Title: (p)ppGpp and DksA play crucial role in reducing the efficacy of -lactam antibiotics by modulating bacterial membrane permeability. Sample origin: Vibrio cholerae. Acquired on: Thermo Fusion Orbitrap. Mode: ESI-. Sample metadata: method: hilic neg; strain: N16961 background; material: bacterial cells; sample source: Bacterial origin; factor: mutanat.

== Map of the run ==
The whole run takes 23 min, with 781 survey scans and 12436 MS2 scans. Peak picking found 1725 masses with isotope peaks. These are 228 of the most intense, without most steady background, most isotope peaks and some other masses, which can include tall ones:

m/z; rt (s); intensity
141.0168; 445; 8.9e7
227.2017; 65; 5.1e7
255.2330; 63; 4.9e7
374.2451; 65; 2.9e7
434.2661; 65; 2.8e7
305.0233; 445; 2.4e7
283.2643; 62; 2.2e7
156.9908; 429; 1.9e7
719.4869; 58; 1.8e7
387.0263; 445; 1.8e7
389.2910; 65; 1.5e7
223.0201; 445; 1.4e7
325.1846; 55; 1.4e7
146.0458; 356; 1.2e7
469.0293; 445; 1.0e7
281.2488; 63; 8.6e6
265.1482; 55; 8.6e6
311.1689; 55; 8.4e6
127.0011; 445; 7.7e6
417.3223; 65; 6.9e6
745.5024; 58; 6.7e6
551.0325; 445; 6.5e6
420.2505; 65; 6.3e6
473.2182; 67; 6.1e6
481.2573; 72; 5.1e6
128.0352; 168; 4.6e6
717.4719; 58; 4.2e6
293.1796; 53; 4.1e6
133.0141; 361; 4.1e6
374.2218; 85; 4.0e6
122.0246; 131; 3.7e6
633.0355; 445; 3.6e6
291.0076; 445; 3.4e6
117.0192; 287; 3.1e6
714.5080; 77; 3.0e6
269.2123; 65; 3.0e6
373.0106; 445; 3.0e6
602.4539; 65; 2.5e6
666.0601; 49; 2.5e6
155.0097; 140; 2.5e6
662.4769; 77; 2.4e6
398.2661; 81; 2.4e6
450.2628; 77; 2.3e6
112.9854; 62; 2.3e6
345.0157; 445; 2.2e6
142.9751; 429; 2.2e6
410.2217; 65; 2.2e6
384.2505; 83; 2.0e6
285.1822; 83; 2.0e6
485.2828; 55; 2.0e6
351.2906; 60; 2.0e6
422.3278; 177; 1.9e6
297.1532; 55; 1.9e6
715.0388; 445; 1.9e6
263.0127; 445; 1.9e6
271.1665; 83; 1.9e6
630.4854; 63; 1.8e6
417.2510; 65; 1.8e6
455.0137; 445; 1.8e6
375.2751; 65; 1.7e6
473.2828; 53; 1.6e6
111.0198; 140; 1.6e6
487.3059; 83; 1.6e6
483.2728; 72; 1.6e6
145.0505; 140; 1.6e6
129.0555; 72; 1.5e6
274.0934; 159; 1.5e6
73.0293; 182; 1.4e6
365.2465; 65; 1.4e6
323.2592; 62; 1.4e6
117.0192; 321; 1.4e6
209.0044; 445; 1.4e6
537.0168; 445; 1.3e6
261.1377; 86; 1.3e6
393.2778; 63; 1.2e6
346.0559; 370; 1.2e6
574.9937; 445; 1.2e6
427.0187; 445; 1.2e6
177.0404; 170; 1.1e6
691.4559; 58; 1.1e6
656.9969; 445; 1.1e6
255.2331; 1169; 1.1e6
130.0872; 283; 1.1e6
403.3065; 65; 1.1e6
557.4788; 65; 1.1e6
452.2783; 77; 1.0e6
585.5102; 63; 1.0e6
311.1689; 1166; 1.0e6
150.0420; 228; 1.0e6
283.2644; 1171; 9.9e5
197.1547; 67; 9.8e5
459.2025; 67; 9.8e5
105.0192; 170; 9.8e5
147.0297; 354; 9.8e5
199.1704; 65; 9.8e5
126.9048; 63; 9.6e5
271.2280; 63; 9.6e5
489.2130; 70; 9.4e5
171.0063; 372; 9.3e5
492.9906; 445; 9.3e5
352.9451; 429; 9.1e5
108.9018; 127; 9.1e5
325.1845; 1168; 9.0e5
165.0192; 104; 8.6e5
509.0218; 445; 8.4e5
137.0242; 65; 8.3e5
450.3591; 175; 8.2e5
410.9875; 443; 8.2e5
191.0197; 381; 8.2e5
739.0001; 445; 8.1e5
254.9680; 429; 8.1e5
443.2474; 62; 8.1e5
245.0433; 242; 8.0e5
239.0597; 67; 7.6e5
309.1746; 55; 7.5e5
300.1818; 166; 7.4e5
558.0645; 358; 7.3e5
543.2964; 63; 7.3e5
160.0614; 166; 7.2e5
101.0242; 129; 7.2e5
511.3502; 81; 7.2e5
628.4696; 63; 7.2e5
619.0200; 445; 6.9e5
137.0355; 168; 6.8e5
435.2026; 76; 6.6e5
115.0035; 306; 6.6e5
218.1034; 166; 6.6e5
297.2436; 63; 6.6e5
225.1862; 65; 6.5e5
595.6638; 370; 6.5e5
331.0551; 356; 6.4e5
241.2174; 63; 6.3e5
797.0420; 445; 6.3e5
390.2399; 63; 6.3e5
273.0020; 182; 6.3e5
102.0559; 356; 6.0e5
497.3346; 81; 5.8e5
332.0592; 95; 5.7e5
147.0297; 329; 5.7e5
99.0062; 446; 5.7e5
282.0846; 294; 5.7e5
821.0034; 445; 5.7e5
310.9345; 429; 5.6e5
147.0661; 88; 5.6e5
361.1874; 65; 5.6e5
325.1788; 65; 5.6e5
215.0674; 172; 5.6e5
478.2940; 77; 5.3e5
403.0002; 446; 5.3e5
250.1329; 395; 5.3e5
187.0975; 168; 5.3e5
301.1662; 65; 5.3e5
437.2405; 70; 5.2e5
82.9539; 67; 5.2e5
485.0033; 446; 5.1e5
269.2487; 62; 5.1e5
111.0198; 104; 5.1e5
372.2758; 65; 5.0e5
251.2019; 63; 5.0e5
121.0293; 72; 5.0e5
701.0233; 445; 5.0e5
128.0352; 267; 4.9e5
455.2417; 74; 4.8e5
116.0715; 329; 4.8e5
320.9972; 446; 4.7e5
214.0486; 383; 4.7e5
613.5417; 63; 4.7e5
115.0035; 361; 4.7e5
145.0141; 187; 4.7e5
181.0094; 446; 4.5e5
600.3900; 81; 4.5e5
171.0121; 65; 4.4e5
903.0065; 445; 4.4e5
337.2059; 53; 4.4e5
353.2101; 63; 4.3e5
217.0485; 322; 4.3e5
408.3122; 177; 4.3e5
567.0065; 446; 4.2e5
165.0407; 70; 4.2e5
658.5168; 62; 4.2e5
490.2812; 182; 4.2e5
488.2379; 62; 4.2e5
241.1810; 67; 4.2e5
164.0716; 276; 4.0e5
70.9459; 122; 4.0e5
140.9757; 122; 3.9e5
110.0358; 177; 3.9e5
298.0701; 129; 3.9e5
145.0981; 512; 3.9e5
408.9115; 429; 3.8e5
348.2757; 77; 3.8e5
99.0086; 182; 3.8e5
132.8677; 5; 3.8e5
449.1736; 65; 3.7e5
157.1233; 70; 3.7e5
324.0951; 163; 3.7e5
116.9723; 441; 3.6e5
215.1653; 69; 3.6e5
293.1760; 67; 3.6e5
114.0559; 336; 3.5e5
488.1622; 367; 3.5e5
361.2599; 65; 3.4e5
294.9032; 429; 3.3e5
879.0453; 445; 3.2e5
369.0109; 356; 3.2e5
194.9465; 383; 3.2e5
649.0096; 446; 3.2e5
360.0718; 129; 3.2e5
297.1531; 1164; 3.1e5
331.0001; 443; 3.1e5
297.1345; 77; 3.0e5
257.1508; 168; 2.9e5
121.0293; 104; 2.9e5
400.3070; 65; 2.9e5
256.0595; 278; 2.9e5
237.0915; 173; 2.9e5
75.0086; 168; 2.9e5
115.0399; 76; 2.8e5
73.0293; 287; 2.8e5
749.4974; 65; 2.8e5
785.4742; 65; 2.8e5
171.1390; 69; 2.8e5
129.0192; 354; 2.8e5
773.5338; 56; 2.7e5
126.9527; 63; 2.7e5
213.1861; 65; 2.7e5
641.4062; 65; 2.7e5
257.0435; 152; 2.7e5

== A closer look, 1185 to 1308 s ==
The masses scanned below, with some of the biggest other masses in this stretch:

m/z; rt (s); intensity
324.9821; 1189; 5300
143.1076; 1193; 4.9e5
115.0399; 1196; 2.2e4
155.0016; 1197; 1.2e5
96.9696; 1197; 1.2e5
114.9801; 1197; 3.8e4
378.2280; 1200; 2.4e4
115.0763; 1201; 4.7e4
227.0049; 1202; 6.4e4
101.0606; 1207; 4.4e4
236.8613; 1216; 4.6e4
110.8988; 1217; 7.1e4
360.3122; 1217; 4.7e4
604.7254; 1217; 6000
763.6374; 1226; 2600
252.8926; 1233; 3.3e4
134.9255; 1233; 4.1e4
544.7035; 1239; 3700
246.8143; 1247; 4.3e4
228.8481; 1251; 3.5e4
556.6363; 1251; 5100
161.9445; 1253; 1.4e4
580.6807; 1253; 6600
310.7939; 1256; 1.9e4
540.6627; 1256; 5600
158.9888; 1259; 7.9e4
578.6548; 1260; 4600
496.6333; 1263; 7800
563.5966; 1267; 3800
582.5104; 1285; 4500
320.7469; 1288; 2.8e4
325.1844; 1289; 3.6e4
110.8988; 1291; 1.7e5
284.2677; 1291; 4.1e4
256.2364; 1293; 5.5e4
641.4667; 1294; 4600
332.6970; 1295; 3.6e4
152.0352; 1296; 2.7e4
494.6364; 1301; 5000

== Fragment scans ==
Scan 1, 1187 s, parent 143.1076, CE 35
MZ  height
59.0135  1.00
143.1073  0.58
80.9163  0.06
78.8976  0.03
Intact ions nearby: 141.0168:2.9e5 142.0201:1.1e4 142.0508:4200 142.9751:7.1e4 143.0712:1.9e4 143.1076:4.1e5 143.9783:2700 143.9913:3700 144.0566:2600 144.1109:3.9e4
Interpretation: C8H15O2-; most likely C8H16O2 as [M-H]-. No structure assigned. Estimated probability 0.87.
Structure candidates for C8H16O2 [M-H]-, most likely first:
  0.25 Hexyl acetate, CCCCCCOC(C)=O
  0.75 not listed
Fragment ions:
  m/z 143.1073 C8H15O2- (precursor)
  m/z 59.0135 C2H3O2- (C6H12 lost)

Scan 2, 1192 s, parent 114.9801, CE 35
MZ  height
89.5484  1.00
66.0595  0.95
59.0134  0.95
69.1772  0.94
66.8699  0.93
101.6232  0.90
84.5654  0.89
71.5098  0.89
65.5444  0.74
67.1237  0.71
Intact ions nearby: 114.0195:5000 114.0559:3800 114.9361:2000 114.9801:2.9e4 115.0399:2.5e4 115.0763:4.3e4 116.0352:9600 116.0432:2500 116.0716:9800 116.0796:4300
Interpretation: Tentative composition CH4ClO4-. Another ion of the same compound would help confirm this. Some main peaks are unassigned, so the spectrum may be mixed. The spectrum may be mixed.

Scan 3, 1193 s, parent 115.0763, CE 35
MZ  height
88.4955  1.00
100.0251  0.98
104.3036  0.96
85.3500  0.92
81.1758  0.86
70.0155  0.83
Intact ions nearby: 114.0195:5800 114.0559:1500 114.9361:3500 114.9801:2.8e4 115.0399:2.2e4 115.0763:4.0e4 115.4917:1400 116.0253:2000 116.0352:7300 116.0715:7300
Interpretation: Tentative composition C6H11O2-. This scan alone may not settle the call. Some main peaks are unassigned, so the spectrum may be mixed. The spectrum may be mixed.

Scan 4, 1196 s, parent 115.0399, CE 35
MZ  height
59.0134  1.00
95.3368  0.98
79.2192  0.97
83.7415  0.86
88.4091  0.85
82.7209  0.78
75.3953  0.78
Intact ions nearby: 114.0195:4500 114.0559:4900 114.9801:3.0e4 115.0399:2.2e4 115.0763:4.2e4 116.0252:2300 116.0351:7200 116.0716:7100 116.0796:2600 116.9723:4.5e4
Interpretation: Tentative composition C5H7O3-. This scan alone may not settle the call. Some main peaks are unassigned, so the spectrum may be mixed. The spectrum may be mixed.

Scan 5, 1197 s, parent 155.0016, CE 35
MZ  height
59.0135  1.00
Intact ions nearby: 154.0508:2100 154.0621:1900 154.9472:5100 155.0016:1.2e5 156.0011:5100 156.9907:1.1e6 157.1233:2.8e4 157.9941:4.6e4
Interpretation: Tentative composition C3H7O5S-. The call may need more than this one scan. Estimated probability 0.84.
Structure candidates for C3H8O5S [M-H]-, most likely first:
  0.45 LLQ, O=S(=O)(O)CC(O)CO
  0.03 2,2-dihydroxypropane-1-sulfonic acid, CC(O)(O)CS(=O)(=O)O
  0.52 not listed
Fragment ions:
  m/z 59.0135 C2H3O2- (CH4O3S lost)

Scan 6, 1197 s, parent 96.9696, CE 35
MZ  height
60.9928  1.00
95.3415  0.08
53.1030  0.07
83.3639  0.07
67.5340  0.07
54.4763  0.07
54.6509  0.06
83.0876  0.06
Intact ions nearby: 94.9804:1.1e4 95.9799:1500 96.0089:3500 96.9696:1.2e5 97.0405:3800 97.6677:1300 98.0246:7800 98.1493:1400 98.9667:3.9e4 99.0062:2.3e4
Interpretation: CH2ClO3-; most likely CH3ClO3 as [M-H]-. No structure assigned. This scan alone may not settle the call. Estimated probability 0.82.
Structure candidates, most likely first:
  0.29 chloromethanetriol, OC(O)(O)Cl as [M-H]-
  0.10 Carbonic acid, O=C(O)O as [M+Cl]-
  0.61 not listed
Fragment ions:
  m/z 60.9928 CHO3- (HCl lost)

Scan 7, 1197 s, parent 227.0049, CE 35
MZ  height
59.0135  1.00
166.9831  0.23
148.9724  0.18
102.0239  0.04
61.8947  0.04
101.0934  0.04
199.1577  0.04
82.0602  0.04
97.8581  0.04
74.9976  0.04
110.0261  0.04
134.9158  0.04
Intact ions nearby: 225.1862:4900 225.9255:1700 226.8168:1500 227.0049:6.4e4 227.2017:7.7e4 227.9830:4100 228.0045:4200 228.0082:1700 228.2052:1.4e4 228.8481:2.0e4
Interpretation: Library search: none. No confident formula. The spectrum may be mixed.

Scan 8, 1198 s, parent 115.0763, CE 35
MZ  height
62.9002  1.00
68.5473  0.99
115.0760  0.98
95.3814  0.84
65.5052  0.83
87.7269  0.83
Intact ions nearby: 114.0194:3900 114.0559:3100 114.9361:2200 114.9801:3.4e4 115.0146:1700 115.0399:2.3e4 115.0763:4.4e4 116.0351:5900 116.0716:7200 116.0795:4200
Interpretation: Composition C6H11O2-; not identified further. This scan alone may not settle the call. Some main peaks are unassigned, so the spectrum may be mixed. The spectrum may be mixed.

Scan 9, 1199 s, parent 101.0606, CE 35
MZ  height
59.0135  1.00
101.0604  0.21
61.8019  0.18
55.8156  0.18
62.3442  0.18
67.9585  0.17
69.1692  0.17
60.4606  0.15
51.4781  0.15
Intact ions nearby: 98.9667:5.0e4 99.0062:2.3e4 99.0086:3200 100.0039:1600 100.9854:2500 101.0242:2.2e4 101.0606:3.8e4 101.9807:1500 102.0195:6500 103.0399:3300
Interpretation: Composition C5H9O2-; not identified further. This scan alone may not settle the call.

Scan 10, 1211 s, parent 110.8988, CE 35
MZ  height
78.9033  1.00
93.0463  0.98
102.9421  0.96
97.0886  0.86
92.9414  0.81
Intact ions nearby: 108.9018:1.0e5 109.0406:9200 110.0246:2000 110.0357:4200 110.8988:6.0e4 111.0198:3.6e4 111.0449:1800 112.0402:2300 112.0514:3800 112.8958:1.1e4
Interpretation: Likely inorganic or metal-containing ion. Estimated probability 0.65.

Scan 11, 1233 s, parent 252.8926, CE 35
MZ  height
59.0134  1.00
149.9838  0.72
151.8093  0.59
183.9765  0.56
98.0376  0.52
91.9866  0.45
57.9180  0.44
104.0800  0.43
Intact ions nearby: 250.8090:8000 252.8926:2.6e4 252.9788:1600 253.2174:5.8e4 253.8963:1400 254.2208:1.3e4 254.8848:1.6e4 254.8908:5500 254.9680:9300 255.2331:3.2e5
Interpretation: Likely inorganic or metal-containing ion. Estimated probability 0.65. The spectrum may be mixed.

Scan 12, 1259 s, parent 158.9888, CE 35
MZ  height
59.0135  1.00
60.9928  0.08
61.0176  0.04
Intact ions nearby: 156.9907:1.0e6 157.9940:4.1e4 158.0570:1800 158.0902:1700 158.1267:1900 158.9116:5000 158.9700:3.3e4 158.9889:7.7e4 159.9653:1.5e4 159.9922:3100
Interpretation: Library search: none. Tentative formulas, best first: C3H8ClO3S-, score 0.09.

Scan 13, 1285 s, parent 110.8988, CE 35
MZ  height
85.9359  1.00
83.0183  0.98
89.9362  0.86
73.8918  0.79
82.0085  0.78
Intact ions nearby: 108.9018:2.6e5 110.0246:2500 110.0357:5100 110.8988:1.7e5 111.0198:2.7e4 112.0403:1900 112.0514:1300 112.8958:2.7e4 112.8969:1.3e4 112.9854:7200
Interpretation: Likely inorganic or metal-containing ion. Estimated probability 0.65.

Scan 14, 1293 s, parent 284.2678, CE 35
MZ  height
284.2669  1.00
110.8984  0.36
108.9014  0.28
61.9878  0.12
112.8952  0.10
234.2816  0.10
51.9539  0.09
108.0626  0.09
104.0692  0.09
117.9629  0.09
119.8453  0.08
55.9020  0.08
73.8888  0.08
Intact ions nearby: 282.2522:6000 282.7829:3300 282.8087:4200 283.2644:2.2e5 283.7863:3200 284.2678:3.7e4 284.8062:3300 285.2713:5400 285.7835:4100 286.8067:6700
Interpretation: Composition C18H35O2-; not identified further. What was isolated is the M+1 isotope of that ion.

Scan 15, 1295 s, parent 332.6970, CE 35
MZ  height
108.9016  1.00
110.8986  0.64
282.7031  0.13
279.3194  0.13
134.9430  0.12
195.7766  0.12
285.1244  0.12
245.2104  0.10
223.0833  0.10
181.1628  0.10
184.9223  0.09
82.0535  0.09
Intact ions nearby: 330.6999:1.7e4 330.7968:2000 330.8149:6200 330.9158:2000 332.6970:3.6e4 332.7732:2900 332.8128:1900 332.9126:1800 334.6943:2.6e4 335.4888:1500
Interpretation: Likely inorganic or metal-containing ion. Estimated probability 0.65.

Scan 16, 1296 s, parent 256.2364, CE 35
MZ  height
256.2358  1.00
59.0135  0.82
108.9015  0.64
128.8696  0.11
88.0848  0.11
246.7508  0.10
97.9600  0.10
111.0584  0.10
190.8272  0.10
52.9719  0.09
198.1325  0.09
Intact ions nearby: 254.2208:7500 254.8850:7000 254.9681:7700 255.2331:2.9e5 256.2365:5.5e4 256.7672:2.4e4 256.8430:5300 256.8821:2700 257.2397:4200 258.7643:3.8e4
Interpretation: Composition C16H31O2-; not identified further. What was isolated is the M+1 isotope of that ion.

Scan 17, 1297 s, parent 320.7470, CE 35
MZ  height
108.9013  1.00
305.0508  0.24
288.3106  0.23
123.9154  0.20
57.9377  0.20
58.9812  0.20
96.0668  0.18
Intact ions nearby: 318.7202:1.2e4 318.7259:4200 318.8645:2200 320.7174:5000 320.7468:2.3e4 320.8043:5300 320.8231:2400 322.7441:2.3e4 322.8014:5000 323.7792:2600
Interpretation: Likely inorganic or metal-containing ion. Estimated probability 0.65.

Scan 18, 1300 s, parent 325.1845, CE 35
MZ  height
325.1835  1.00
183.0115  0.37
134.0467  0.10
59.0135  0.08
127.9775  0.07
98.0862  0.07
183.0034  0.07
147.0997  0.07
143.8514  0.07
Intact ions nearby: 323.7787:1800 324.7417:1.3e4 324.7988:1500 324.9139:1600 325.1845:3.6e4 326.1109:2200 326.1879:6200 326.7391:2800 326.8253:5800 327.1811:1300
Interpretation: C18H29O3S-; most likely C18H30O3S as [M-H]-. No structure assigned. This scan alone may not settle the call. Estimated probability 0.92.
Structure candidates for C18H30O3S [M-H]-, most likely first:
  0.14 3-dodecan-3-ylbenzenesulfonic acid, CCCCCCCCCC(CC)c1cccc(S(=O)(=O)O)c1
  0.11 4-dodecan-3-ylbenzenesulfonic acid, CCCCCCCCCC(CC)c1ccc(S(=O)(=O)O)cc1
  0.06 CCCCCCCCCCC(C)c1cccc(S(=O)(=O)O)c1 (in silico)
  0.03 4-dodecan-2-ylbenzenesulfonic acid, CCCCCCCCCCC(C)c1ccc(S(=O)(=O)O)cc1
  0.66 not listed
Fragment ions:
  m/z 325.1835 C18H29O3S- (precursor)
  m/z 183.0115 C8H7O3S-
  m/z 59.0135 C2H3O2-

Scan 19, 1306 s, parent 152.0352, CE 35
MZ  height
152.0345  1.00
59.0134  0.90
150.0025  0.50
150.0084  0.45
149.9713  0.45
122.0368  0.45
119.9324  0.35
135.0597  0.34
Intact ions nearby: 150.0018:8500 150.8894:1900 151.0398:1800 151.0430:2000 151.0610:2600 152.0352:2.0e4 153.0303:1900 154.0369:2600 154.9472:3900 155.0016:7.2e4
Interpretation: C7H6NO3-; most likely C7H7NO3 as [M-H]-. No structure assigned.

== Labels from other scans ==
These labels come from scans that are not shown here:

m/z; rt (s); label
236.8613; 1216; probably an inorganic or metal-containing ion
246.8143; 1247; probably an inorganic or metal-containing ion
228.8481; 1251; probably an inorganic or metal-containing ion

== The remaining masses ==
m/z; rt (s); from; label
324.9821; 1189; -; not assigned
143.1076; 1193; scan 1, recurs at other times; probably C8H16O2 [M-H]- (perhaps background, or a peak's tail)
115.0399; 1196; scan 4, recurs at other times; tentatively C5H7O3- (the spectrum may be mixed) (perhaps background, or a peak's tail)
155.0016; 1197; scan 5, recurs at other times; tentatively C3H7O5S- (perhaps background, or a peak's tail)
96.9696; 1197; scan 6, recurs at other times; probably CH3ClO3 [M-H]- (perhaps background, or a peak's tail)
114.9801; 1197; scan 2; tentatively CH4ClO4- (the spectrum may be mixed)
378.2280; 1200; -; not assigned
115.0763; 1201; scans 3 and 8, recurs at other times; tentatively C6H11O2- (the spectrum may be mixed) (perhaps background, or a peak's tail)
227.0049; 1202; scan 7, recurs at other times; not assigned (perhaps background, or a peak's tail)
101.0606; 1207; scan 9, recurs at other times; probably C5H9O2- (perhaps background, or a peak's tail)
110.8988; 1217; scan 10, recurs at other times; probably an inorganic or metal-containing ion (perhaps background, or a peak's tail)
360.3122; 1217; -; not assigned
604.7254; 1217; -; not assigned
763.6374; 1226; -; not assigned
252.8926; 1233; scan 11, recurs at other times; probably an inorganic or metal-containing ion (perhaps background, or a peak's tail)
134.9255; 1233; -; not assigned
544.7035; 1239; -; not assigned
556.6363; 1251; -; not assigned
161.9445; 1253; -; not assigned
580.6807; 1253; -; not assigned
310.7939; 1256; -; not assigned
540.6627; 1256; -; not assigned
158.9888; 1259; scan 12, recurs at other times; not assigned (perhaps background, or a peak's tail)
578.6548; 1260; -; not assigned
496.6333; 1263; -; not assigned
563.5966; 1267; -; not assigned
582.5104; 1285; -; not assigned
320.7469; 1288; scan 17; probably an inorganic or metal-containing ion
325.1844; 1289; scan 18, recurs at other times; probably C18H30O3S [M-H]- (perhaps background, or a peak's tail)
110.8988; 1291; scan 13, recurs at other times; probably an inorganic or metal-containing ion (perhaps background, or a peak's tail)
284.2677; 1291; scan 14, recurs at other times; perhaps an isotope peak of C18H35O2- (perhaps background, or a peak's tail)
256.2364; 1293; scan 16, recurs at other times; perhaps an isotope peak of C16H31O2- (perhaps background, or a peak's tail)
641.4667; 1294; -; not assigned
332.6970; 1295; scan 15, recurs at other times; probably an inorganic or metal-containing ion (perhaps background, or a peak's tail)
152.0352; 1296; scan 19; probably C7H7NO3 [M-H]-
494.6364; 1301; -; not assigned